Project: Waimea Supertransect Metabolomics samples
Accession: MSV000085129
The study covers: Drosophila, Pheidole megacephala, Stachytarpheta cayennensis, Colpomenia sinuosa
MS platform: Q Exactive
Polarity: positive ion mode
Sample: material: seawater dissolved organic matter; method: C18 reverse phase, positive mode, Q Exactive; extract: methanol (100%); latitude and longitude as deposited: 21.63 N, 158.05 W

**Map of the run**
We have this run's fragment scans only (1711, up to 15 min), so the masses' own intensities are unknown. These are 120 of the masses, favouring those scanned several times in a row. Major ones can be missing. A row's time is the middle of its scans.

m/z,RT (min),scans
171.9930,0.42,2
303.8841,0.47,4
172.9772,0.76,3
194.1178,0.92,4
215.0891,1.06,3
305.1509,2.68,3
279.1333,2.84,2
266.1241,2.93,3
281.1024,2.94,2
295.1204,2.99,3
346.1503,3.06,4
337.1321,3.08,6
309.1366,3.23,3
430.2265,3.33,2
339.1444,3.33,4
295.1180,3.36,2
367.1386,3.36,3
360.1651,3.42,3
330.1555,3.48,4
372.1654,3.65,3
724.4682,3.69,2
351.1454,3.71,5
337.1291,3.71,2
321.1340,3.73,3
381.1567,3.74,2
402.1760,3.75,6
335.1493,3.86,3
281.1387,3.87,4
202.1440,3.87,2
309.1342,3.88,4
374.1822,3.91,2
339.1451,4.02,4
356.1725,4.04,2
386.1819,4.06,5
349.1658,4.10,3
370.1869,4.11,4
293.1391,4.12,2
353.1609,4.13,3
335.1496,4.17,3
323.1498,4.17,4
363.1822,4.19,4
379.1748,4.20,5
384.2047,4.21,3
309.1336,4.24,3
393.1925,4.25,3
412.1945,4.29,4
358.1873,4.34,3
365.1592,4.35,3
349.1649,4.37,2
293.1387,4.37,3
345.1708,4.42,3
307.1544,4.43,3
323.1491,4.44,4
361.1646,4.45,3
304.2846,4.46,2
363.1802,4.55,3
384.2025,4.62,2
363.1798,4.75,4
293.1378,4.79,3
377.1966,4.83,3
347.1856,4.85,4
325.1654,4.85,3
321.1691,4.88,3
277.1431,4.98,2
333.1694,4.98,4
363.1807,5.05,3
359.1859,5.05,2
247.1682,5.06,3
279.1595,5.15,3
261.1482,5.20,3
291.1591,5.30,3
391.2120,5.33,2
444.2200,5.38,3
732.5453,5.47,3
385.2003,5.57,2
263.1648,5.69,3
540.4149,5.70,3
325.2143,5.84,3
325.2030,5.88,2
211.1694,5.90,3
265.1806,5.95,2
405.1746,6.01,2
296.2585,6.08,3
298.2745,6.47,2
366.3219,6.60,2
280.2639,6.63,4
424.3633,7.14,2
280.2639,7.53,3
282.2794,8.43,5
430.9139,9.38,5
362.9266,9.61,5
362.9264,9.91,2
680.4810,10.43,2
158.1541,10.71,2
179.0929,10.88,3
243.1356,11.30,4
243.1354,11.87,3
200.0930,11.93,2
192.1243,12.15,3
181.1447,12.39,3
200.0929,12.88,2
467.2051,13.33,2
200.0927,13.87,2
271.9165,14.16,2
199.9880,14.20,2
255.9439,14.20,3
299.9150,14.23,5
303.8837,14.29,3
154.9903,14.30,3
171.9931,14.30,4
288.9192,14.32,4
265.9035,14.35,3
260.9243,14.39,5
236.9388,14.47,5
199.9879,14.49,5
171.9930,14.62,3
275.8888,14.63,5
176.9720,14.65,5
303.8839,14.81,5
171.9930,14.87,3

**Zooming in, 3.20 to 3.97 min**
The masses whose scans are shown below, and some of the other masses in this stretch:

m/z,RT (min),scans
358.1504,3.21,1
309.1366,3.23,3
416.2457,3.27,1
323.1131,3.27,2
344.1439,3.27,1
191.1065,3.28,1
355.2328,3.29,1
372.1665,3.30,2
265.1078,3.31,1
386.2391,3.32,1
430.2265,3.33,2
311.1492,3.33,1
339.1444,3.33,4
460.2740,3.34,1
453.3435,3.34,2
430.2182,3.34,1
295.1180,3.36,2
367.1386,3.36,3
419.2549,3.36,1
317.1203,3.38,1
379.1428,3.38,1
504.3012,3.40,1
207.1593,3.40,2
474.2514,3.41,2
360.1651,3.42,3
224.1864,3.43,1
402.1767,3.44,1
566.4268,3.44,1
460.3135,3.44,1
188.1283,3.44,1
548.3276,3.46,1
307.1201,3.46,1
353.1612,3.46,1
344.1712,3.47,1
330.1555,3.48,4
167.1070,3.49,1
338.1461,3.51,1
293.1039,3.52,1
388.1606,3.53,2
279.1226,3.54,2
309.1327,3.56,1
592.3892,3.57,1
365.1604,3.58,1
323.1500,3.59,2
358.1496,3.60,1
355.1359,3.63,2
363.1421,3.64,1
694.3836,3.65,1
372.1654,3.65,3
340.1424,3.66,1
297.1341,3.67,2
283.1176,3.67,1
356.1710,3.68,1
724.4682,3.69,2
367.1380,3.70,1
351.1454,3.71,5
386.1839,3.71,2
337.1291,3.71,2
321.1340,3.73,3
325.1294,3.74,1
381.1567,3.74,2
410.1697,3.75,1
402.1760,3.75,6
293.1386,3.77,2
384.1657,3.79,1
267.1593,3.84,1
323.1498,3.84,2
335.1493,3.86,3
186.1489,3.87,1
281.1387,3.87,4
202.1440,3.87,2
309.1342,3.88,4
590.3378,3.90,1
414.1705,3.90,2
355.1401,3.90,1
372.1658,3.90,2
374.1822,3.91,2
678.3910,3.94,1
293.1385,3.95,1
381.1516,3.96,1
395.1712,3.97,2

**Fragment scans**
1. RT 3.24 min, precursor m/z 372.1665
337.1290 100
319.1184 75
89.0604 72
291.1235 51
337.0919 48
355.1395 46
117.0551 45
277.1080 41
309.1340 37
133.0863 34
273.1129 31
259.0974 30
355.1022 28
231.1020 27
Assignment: Likely formula C17H22O8 ([M+NH4]+, ion C17H26NO8+).
Fragment ions: m/z 355.1395 C17H23O8+ (NH3 lost); m/z 337.1290 C17H21O7+ (H2O + NH3 lost); m/z 319.1184 C17H19O6+ (2 H2O + NH3 lost); m/z 309.1340 C16H21O6+ (CH5NO2 lost); m/z 291.1235 C16H19O5+; m/z 277.1080 C15H17O5+; m/z 273.1129 C16H17O4+; m/z 259.0974 C15H15O4+; m/z 231.1020 C14H15O3+; m/z 133.0863 C6H13O3+; m/z 117.0551 C5H9O3+; m/z 89.0604 C4H9O2+

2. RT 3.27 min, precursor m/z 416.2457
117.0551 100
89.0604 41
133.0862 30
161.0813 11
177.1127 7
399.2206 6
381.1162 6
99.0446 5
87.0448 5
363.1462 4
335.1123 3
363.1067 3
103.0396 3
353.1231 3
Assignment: Fragments with one fitting formula: 117.0551 C5H9O3+, 89.0604 C4H9O2+. Possible markers: 89.0604 (polyethylene glycol unit). Formula candidates: C21H38NO5S+, score 0.44. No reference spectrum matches.

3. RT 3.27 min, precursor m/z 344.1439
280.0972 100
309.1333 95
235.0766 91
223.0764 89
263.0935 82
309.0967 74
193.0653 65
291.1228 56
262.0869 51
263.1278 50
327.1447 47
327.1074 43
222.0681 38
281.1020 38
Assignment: Reads as calcium adduct ion (CaC14H28N2O3S+).

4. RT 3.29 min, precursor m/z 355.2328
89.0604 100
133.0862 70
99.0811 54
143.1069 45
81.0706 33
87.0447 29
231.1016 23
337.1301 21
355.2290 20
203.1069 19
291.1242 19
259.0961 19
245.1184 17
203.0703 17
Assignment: Likely formula C16H34O8 ([M+H]+, ion C16H35O8+).
Fragment ions: m/z 143.1069 C8H15O2+; m/z 133.0862 C6H13O3+; m/z 99.0811 C6H11O+; m/z 89.0604 C4H9O2+; m/z 87.0447 C4H7O2+; m/z 81.0706 C6H9+

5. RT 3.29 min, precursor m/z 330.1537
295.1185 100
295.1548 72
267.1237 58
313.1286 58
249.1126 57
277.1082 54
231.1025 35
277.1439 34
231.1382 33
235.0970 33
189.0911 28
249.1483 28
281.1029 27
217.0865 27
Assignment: Likely formula C15H20O7 ([M+NH4]+, ion C15H24NO7+). A better scan would help confirm this.
Fragment ions: m/z 313.1286 C15H21O7+ (NH3 lost); m/z 295.1185 C15H19O6+ (H2O + NH3 lost); m/z 281.1029 C14H17O6+; m/z 277.1082 C15H17O5+ (2 H2O + NH3 lost); m/z 267.1237 C14H19O5+ (CH5NO2 lost); m/z 249.1126 C14H17O4+; m/z 235.0970 C13H15O4+; m/z 231.1025 C14H15O3+; m/z 217.0865 C13H13O3+; m/z 189.0911 C12H13O2+

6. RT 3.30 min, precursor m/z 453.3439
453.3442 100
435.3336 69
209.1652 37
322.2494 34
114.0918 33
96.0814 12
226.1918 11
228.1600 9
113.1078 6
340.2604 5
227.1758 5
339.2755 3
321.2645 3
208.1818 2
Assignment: The ion is C24H45N4O4+. Likely class: Lactams.
Fragment ions: m/z 453.3442 precursor; m/z 435.3336 C24H43N4O3+ (H2O lost); m/z 340.2604 C18H34N3O3+; m/z 339.2755 C18H35N4O2+; m/z 322.2494 C18H32N3O2+; m/z 228.1600 C12H22NO3+; m/z 227.1758 C12H23N2O2+; m/z 226.1918 C12H24N3O+; m/z 209.1652 C12H21N2O+; m/z 114.0918 C6H12NO+; m/z 113.1078 C6H13N2+; m/z 96.0814 C6H10N+

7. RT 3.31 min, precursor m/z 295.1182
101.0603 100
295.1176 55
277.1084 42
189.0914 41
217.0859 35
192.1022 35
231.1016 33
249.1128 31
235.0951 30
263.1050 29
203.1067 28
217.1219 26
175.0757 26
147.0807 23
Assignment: The ion is C15H19O6+.
Fragment ions: m/z 295.1176 precursor; m/z 277.1084 C15H17O5+ (H2O lost); m/z 249.1128 C14H17O4+ (CH2O2 lost); m/z 231.1016 C14H15O3+ (CH2O2 + H2O lost); m/z 217.0859 C13H13O3+ (C2H6O3 lost); m/z 203.1067 C13H15O2+ (C2H4O4 lost); m/z 189.0914 C12H13O2+; m/z 175.0757 C11H11O2+; m/z 147.0807 C10H11O+; m/z 101.0603 C5H9O2+

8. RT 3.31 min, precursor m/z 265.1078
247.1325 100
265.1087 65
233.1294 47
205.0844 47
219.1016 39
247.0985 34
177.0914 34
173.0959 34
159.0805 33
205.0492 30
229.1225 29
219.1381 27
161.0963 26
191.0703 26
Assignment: The ion is C14H17O5+. A better scan would help confirm this.
Fragment ions: m/z 265.1087 precursor; m/z 247.0985 C14H15O4+ (H2O lost); m/z 219.1016 C13H15O3+ (CH2O2 lost); m/z 191.0703 C11H11O3+ (C3H6O2 lost); m/z 177.0914 C11H13O2+ (C3H4O3 lost); m/z 173.0959 C12H13O+ (C2H4O4 lost); m/z 161.0963 C11H13O+; m/z 159.0805 C11H11O+

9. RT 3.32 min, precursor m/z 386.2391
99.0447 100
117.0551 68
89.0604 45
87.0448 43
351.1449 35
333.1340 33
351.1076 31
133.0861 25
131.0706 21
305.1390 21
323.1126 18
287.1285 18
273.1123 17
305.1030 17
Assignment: Likely formula C16H32O9 ([M+NH4]+, ion C16H36NO9+). Much of the strong signal is not assigned to this ion.

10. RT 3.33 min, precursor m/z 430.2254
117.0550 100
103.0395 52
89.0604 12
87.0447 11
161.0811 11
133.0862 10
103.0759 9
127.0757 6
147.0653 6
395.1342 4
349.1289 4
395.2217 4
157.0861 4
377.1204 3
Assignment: Formula candidates: C21H36NO6S+, score 0.84. If C21H36NO6S+: peaks explained: 161.0811 C7H13O4+, 147.0653 C6H11O4+, 127.0757 C7H11O2+, 117.0550 C5H9O3+, 103.0759 C5H11O2+, 103.0395 C4H7O3+, 87.0447 C4H7O2+. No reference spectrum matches.

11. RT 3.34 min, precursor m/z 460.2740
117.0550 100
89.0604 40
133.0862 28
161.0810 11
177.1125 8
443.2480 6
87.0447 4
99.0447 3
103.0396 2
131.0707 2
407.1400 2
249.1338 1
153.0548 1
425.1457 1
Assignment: [M+NH4]+ of C19H38O11; best candidate, uncertain: COC(=O)COCCOCCOCCOCCOCCOCCOCCOCCO. Likely class: Carboxylic acids and derivatives.
Candidates for C19H38O11 [M+NH4]+, with the chance of each: COC(=O)COCCOCCOCCOCCOCCOCCOCCOCCO 0.56; O=C(O)CCOCCOCCOCCOCCOCCOCCOCCOCCO 0.15; something else 0.29
Fragment ions: m/z 177.1125 C8H17O4+; m/z 161.0810 C7H13O4+; m/z 133.0862 C6H13O3+; m/z 117.0550 C5H9O3+; m/z 89.0604 C4H9O2+; m/z 87.0447 C4H7O2+

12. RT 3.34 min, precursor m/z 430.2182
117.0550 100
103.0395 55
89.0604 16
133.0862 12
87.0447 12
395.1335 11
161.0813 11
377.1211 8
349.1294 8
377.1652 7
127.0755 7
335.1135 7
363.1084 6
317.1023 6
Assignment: Fragments with one fitting formula: 117.0550 C5H9O3+, 103.0395 C4H7O3+, 89.0604 C4H9O2+, 87.0447 C4H7O2+. Possible markers: 89.0604 (polyethylene glycol unit). Formula candidates: C19H32N3O8+, score 0.25. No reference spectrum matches.

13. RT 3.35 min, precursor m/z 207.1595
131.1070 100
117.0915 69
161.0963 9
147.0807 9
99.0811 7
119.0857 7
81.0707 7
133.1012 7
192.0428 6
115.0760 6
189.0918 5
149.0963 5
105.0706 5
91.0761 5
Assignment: Likely formula C10H22O4 ([M+H]+, ion C10H23O4+).
Fragment ions: m/z 131.1070 C7H15O2+ (C3H8O2 lost); m/z 119.0857 C9H11+; m/z 117.0915 C6H13O2+ (C4H10O2 lost); m/z 105.0706 C8H9+; m/z 99.0811 C6H11O+; m/z 91.0761 C4H11O2+; m/z 81.0707 C6H9+

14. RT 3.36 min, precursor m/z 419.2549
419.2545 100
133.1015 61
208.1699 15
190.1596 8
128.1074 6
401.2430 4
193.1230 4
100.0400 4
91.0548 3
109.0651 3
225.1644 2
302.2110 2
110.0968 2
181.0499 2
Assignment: Formula candidates: C23H35N2O5+, score 0.85. The first would be C23H34N2O5 as [M+H]+. If C23H35N2O5+: peaks explained: 401.2430 C23H33N2O4+, 225.1644 C17H21+, 208.1699 C13H22NO+, 193.1230 C12H17O2+, 190.1596 C13H20N+, 133.1015 C10H13+, 128.1074 C7H14NO+, 109.0651 C7H9O+, 100.0400 C4H6NO2+, 91.0548 C7H7+. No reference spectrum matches.

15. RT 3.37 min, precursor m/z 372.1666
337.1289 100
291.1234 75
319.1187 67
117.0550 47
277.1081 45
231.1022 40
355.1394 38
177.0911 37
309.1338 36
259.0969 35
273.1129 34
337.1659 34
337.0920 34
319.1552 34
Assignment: Likely formula C17H22O8 ([M+NH4]+, ion C17H26NO8+).
Fragment ions: m/z 355.1394 C17H23O8+ (NH3 lost); m/z 337.1289 C17H21O7+ (H2O + NH3 lost); m/z 319.1187 C17H19O6+ (2 H2O + NH3 lost); m/z 309.1338 C16H21O6+ (CH5NO2 lost); m/z 291.1234 C16H19O5+; m/z 277.1081 C15H17O5+; m/z 273.1129 C16H17O4+; m/z 259.0969 C15H15O4+; m/z 231.1022 C14H15O3+; m/z 177.0911 C11H13O2+; m/z 117.0550 C5H9O3+

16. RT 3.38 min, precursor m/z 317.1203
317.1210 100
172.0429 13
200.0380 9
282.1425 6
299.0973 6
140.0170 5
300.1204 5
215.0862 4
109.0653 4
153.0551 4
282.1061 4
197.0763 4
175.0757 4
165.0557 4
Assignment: Tentative composition C12H22NaO8+. Another ion of the same compound would help confirm this.

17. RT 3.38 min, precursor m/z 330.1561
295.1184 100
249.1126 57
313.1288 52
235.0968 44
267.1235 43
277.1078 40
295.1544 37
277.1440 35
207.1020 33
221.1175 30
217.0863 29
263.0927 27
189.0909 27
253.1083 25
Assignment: Likely formula C15H20O7 ([M+NH4]+, ion C15H24NO7+).
Fragment ions: m/z 313.1288 C15H21O7+ (NH3 lost); m/z 295.1184 C15H19O6+ (H2O + NH3 lost); m/z 277.1078 C15H17O5+ (2 H2O + NH3 lost); m/z 267.1235 C14H19O5+ (CH5NO2 lost); m/z 263.0927 C14H15O5+; m/z 253.1083 C13H17O5+ (C2H7NO2 lost); m/z 249.1126 C14H17O4+; m/z 235.0968 C13H15O4+; m/z 221.1175 C13H17O3+; m/z 217.0863 C13H13O3+; m/z 207.1020 C12H15O3+; m/z 189.0909 C12H13O2+

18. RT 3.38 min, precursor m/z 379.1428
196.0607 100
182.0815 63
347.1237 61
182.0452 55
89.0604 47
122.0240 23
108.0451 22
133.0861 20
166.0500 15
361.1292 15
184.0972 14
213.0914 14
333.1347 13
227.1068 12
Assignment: Reads as calcium adduct ion (CaC15H30NO5Cl+).

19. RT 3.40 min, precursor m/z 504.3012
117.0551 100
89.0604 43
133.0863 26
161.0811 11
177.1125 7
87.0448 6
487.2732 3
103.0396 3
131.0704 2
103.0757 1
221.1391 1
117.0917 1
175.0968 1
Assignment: [M+NH4]+ of C21H42O12, probably COC(=O)COCCOCCOCCOCCOCCOCCOCCOCCOCCO. Likely class: Carboxylic acids and derivatives.
Candidates for C21H42O12 [M+NH4]+, with the chance of each: COC(=O)COCCOCCOCCOCCOCCOCCOCCOCCOCCO 0.79; something else 0.21
Fragment ions: m/z 177.1125 C8H17O4+ (piece *CCOCCOCCOCCO); m/z 161.0811 C7H13O4+; m/z 133.0863 C6H13O3+ (piece *CCOCCOCCO); m/z 117.0551 C5H9O3+; m/z 89.0604 C4H9O2+ (piece *CCOCCO); m/z 87.0448 C4H7O2+

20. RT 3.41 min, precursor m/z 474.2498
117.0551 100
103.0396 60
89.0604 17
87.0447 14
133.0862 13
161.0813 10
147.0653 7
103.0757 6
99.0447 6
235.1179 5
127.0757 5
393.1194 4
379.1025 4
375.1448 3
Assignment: Formula candidates: C26H36NO7+, score 0.66. The first would be C26H32O7 as [M+NH4]+. If C26H36NO7+: fragment formulas: 235.1179 C10H19O6+, 161.0813 C7H13O4+, 147.0653 C6H11O4+, 127.0757 C7H11O2+, 117.0551 C5H9O3+, 103.0757 C5H11O2+, 103.0396 C4H7O3+, 99.0447 C5H7O2+, 87.0447 C4H7O2+. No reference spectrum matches.

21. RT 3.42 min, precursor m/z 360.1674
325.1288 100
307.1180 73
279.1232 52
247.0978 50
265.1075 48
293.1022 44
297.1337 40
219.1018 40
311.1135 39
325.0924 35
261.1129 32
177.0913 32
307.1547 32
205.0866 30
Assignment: Likely formula C16H22O8 ([M+NH4]+, ion C16H26NO8+).
Fragment ions: m/z 325.1288 C16H21O7+ (H2O + NH3 lost); m/z 311.1135 C15H19O7+; m/z 307.1180 C16H19O6+ (2 H2O + NH3 lost); m/z 297.1337 C15H21O6+ (CH5NO2 lost); m/z 293.1022 C15H17O6+; m/z 279.1232 C15H19O5+; m/z 265.1075 C14H17O5+; m/z 261.1129 C15H17O4+; m/z 247.0978 C14H15O4+; m/z 219.1018 C13H15O3+; m/z 177.0913 C11H13O2+

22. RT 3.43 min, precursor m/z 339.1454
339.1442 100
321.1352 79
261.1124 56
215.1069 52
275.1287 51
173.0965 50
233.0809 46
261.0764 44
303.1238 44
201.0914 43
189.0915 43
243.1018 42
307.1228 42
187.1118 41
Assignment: Likely formula C17H22O7 ([M+H]+, ion C17H23O7+).
Fragment ions: m/z 339.1442 precursor; m/z 321.1352 C17H21O6+ (H2O lost); m/z 303.1238 C17H19O5+ (2 H2O lost); m/z 275.1287 C16H19O4+ (CH2O2 + H2O lost); m/z 261.1124 C15H17O4+ (C2H6O3 lost); m/z 261.0764 C14H13O5+; m/z 243.1018 C15H15O3+; m/z 233.0809 C13H13O4+; m/z 215.1069 C14H15O2+; m/z 201.0914 C13H13O2+; m/z 189.0915 C12H13O2+; m/z 187.1118 C13H15O+; m/z 173.0965 C12H13O+

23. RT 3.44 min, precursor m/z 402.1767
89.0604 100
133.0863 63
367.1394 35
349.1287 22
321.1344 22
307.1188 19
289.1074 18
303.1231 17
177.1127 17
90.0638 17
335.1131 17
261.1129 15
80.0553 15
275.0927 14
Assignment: Likely formula C18H24O9 ([M+NH4]+, ion C18H28NO9+).
Fragment ions: m/z 367.1394 C18H23O8+ (H2O + NH3 lost); m/z 349.1287 C18H21O7+ (2 H2O + NH3 lost); m/z 335.1131 C17H19O7+; m/z 321.1344 C17H21O6+; m/z 307.1188 C16H19O6+; m/z 303.1231 C17H19O5+; m/z 289.1074 C16H17O5+; m/z 275.0927 C15H15O5+; m/z 261.1129 C15H17O4+; m/z 177.1127 C8H17O4+; m/z 133.0863 C6H13O3+; m/z 89.0604 C4H9O2+

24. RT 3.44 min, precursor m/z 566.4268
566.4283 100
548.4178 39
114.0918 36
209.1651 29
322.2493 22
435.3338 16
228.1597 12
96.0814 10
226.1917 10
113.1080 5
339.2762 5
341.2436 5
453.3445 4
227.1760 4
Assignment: [M+H]+ of C30H55N5O5; best candidate, uncertain: O=C1CCCCCNC(=O)CCCCCNC(=O)CCCCCNC(=O)CCCCCNC(=O)CCCCCN1.
Candidates for C30H55N5O5 [M+H]+, with the chance of each: O=C1CCCCCNC(=O)CCCCCNC(=O)CCCCCNC(=O)CCCCCNC(=O)CCCCCN1 0.58; something else 0.42
Fragment ions: m/z 566.4283 precursor; m/z 548.4178 C30H54N5O4+ (H2O lost); m/z 453.3445 C24H45N4O4+; m/z 435.3338 C24H43N4O3+; m/z 339.2762 C18H35N4O2+; m/z 322.2493 C18H32N3O2+; m/z 228.1597 C12H22NO3+; m/z 227.1760 C12H23N2O2+; m/z 226.1917 C12H24N3O+; m/z 209.1651 C12H21N2O+; m/z 114.0918 C6H12NO+; m/z 113.1080 C6H13N2+; m/z 96.0814 C6H10N+

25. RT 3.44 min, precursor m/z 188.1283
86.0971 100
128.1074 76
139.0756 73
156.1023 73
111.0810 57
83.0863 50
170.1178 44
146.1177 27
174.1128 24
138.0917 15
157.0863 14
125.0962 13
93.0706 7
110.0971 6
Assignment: Likely formula C9H17NO3 ([M+H]+, ion C9H18NO3+).
Fragment ions: m/z 174.1128 C8H16NO3+ (CH2 lost); m/z 170.1178 C9H16NO2+ (H2O lost); m/z 157.0863 C8H13O3+ (CH5N lost); m/z 156.1023 C8H14NO2+ (CH4O lost); m/z 146.1177 C7H16NO2+ (C2H2O lost); m/z 139.0756 C8H11O2+; m/z 138.0917 C8H12NO+; m/z 128.1074 C7H14NO+ (C2H4O2 lost); m/z 125.0962 C8H13O+ (CH5NO2 lost); m/z 111.0810 C7H11O+ (C2H7NO2 lost); m/z 110.0971 C7H12N+ (C2H6O3 lost); m/z 93.0706 C7H9+; m/z 86.0971 C5H12N+; m/z 83.0863 C6H11+

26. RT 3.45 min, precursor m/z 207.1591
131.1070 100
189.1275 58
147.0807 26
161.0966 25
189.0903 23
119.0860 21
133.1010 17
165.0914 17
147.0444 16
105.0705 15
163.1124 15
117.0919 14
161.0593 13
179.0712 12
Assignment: Likely formula C10H22O4 ([M+H]+, ion C10H23O4+).

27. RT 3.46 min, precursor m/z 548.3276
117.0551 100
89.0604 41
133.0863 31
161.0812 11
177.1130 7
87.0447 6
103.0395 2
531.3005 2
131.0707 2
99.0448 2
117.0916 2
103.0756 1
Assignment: [M+NH4]+ of C23H46O13, probably COC(=O)COCCOCCOCCOCCOCCOCCOCCOCCOCCOCCO. Likely class: Carboxylic acids and derivatives.
Candidates for C23H46O13 [M+NH4]+, with the chance of each: COC(=O)COCCOCCOCCOCCOCCOCCOCCOCCOCCOCCO 0.73; O=C(O)CCOCCOCCOCCOCCOCCOCCOCCOCCOCCOCCO 0.04; something else 0.23
Fragment ions: m/z 177.1130 C8H17O4+ (piece *CCOCCOCCOCCO); m/z 161.0812 C7H13O4+; m/z 133.0863 C6H13O3+ (piece *CCOCCOCCO); m/z 117.0551 C5H9O3+; m/z 89.0604 C4H9O2+ (piece *CCOCCO); m/z 87.0447 C4H7O2+

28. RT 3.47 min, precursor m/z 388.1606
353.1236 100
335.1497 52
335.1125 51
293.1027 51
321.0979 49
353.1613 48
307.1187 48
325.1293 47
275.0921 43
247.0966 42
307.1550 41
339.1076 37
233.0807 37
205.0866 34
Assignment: Likely formula C17H22O9 ([M+NH4]+, ion C17H26NO9+). Likely class: Prenol lipids.
Fragment ions: m/z 353.1236 C17H21O8+ (H2O + NH3 lost); m/z 339.1076 C16H19O8+; m/z 335.1125 C17H19O7+ (2 H2O + NH3 lost); m/z 325.1293 C16H21O7+ (CH5NO2 lost); m/z 321.0979 C16H17O7+; m/z 307.1187 C16H19O6+; m/z 293.1027 C15H17O6+; m/z 275.0921 C15H15O5+; m/z 247.0966 C14H15O4+; m/z 205.0866 C12H13O3+

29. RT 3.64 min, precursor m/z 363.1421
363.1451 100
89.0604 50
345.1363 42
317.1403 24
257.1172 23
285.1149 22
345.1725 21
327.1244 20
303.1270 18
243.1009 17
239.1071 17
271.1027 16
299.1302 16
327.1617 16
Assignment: Fragments with one fitting formula: 89.0604 C4H9O2+. Possible markers: 89.0604 (polyethylene glycol unit). Formula: undetermined. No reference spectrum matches.

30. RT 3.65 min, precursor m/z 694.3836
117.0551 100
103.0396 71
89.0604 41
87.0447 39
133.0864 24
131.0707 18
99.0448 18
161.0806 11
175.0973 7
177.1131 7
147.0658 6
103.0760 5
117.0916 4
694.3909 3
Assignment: [M+NH4]+ of C29H56O17; best candidate, uncertain: COC(=O)COCCOCCOCCOCCOCCOCCOCCOCCOCCOCCOCCOCCOCC(=O)O. Likely class: Carboxylic acids and derivatives.
Candidates for C29H56O17 [M+NH4]+, with the chance of each: COC(=O)COCCOCCOCCOCCOCCOCCOCCOCCOCCOCCOCCOCCOCC(=O)O 0.62; something else 0.38
Fragment ions: m/z 694.3909 precursor; m/z 177.1131 C8H17O4+; m/z 175.0973 C8H15O4+; m/z 161.0806 C7H13O4+; m/z 147.0658 C6H11O4+; m/z 133.0864 C6H13O3+; m/z 131.0707 C6H11O3+; m/z 117.0551 C5H9O3+; m/z 103.0760 C5H11O2+; m/z 103.0396 C4H7O3+; m/z 99.0448 C5H7O2+; m/z 89.0604 C4H9O2+; m/z 87.0447 C4H7O2+

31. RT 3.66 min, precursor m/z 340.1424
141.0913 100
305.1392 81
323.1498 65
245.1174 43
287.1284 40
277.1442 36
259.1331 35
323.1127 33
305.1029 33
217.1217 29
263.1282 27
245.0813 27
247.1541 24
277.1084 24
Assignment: Formula: undetermined. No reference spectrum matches.

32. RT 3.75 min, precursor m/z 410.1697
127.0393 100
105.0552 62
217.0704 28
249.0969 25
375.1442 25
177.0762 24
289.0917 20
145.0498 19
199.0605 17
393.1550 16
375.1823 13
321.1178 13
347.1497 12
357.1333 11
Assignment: Fragments with one fitting formula: 105.0552 C4H9O3+. Formula: undetermined. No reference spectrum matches.

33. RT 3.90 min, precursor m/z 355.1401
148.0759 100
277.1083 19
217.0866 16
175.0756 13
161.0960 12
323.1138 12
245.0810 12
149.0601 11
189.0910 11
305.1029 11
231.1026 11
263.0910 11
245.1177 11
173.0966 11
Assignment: Tentative composition C17H23O8+.
Fragment ions: m/z 323.1138 C16H19O7+ (CH4O lost); m/z 305.1029 C16H17O6+; m/z 277.1083 C15H17O5+ (C2H6O3 lost); m/z 245.1177 C15H17O3+; m/z 245.0810 C14H13O4+; m/z 231.1026 C14H15O3+; m/z 217.0866 C13H13O3+; m/z 189.0910 C12H13O2+; m/z 175.0756 C11H11O2+; m/z 173.0966 C12H13O+; m/z 161.0960 C11H13O+; m/z 149.0601 C9H9O2+

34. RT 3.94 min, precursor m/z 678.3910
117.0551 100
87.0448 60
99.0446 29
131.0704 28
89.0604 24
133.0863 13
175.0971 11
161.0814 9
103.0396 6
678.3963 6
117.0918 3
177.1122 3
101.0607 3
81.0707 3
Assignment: Tentatively COC(=O)CCOCCOCCOCCOCCOCCOCCOCCOCCOCCOCCOCCOCC(=O)OC or a related isomer (C29H56O16, [M+NH4]+). Likely class: Carboxylic acids and derivatives.
Candidates for C29H56O16 [M+NH4]+, with the chance of each: COC(=O)CCOCCOCCOCCOCCOCCOCCOCCOCCOCCOCCOCCOCC(=O)OC 0.37; COC(=O)CCOCCOCCOCCOCCOCCOCCOCCOCCOCCOCCOCCOCCC(=O)O 0.25; CC(=O)OCCOCCOCCOCCOCCOCCOCCOCCOCCOCCOCCOCCOCCC(=O)O 0.07; COC(=O)COCCOCCOCCOCCOCCOCCOCCOCCOCCOCCOCCOCCOC(C)=O 0.04; something else 0.27
Fragment ions: m/z 678.3963 precursor; m/z 175.0971 C8H15O4+; m/z 161.0814 C7H13O4+; m/z 133.0863 C6H13O3+; m/z 131.0704 C6H11O3+; m/z 117.0551 C5H9O3+; m/z 103.0396 C4H7O3+; m/z 99.0446 C5H7O2+; m/z 89.0604 C4H9O2+; m/z 87.0448 C4H7O2+

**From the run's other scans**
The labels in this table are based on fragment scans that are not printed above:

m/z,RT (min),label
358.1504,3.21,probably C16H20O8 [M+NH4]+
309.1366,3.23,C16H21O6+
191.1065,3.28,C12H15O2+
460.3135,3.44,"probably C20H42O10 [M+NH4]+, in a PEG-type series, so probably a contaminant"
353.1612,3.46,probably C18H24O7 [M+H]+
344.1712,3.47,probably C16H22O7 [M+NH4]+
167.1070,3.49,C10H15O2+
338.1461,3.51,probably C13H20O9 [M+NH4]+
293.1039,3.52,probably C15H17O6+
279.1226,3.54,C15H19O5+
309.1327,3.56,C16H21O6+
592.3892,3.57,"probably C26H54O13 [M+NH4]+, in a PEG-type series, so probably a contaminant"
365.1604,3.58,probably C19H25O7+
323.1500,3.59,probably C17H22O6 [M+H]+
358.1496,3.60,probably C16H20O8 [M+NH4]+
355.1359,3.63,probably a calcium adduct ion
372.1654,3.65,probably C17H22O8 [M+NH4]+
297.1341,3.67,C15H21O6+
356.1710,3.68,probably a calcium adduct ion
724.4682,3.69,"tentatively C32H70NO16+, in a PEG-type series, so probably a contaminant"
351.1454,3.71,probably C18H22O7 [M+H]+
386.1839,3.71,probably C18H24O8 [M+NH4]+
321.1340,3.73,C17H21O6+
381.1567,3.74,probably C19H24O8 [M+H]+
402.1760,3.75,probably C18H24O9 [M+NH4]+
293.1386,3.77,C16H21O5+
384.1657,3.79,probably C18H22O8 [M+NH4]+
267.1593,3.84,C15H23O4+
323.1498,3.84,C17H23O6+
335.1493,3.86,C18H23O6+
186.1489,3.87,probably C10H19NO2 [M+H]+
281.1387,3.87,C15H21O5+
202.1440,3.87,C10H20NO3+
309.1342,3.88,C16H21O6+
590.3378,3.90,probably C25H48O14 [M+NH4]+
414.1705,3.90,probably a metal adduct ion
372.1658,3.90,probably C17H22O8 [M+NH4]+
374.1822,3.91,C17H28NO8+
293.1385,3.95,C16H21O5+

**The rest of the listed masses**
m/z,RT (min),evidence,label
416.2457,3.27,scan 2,not assigned
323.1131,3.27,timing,probably [M+H-H2O]+ of the molecule that gives 358.1504 (C16H20O8)
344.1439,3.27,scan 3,probably a calcium adduct ion
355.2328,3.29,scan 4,probably C16H34O8 [M+H]+
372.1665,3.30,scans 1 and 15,probably C17H22O8 [M+NH4]+
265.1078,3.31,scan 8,probably C14H17O5+
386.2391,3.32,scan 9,probably C16H32O9 [M+NH4]+ (the spectrum may be mixed)
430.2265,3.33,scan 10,not assigned
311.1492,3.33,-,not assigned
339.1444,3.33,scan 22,probably C17H22O7 [M+H]+
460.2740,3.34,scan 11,"tentatively COC(=O)COCCOCCOCCOCCOCCOCCOCCOCCO, C19H38O11 [M+NH4]+, usually a lab contaminant"
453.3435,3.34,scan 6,C24H45N4O4+
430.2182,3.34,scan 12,not assigned
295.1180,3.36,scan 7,C15H19O6+
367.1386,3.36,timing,probably [M+H-H2O]+ of the molecule that gives 402.1767 (C18H24O9)
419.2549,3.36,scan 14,not assigned
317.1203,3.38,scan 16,tentatively C12H22NaO8+
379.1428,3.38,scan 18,probably a calcium adduct ion
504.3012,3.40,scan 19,"likely COC(=O)COCCOCCOCCOCCOCCOCCOCCOCCOCCO, C21H42O12 [M+NH4]+, usually a lab contaminant"
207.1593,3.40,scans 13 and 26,probably C10H22O4 [M+H]+
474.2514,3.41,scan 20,not assigned
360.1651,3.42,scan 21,probably C16H22O8 [M+NH4]+
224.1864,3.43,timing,probably [M+NH4]+ of the molecule that gives 207.1593 (C10H22O4)
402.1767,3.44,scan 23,probably C18H24O9 [M+NH4]+
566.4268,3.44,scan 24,"tentatively O=C1CCCCCNC(=O)CCCCCNC(=O)CCCCCNC(=O)CCCCCNC(=O)CCCCCN1, C30H55N5O5 [M+H]+, usually a lab contaminant"
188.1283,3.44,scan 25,probably C9H17NO3 [M+H]+
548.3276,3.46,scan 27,"likely COC(=O)COCCOCCOCCOCCOCCOCCOCCOCCOCCOCCO, C23H46O13 [M+NH4]+, usually a lab contaminant"
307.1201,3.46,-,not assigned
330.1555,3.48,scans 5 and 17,probably C15H20O7 [M+NH4]+
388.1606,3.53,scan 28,probably C17H22O9 [M+NH4]+
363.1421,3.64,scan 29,not assigned
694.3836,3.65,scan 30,"tentatively COC(=O)COCCOCCOCCOCCOCCOCCOCCOCCOCCOCCOCCOCCOCC(=O)O, C29H56O17 [M+NH4]+, usually a lab contaminant"
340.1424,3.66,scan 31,not assigned
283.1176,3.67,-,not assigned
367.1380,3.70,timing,probably [M+H-H2O]+ of the molecule that gives 402.1760 (C18H24O9)
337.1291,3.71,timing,probably [M+H-H2O]+ of the molecule that gives 372.1654 (C17H22O8)
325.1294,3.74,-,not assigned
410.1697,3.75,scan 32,not assigned
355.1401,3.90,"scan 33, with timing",probably [M+H]+ of the molecule that gives 372.1658 (C17H22O8)
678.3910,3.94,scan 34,"tentatively COC(=O)CCOCCOCCOCCOCCOCCOCCOCCOCCOCCOCCOCCOCC(=O)OC or an isomer, C29H56O16 [M+NH4]+, usually a lab contaminant"
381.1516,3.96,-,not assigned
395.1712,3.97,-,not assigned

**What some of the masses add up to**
- At 3.21 min, 2 masses probably come from one molecule, C16H20O8: 358.1504 [M+NH4]+ and 323.1131 [M+H-H2O]+.
- At 3.40 min, 2 masses probably come from one molecule, C10H22O4: 207.1593 [M+H]+ and 224.1864 [M+NH4]+.
- At 3.44 min, 2 masses probably come from one molecule, C18H24O9: 402.1767 [M+NH4]+ and 367.1386 [M+H-H2O]+.
- At 3.65 min, 2 masses probably come from one molecule, C17H22O8: 372.1654 [M+NH4]+ and 337.1291 [M+H-H2O]+.
- At 3.75 min, 2 masses probably come from one molecule, C18H24O9: 402.1760 [M+NH4]+ and 367.1380 [M+H-H2O]+.
- At 3.90 min, 2 masses probably come from one molecule, C17H22O8: 372.1658 [M+NH4]+ and 355.1401 [M+H]+.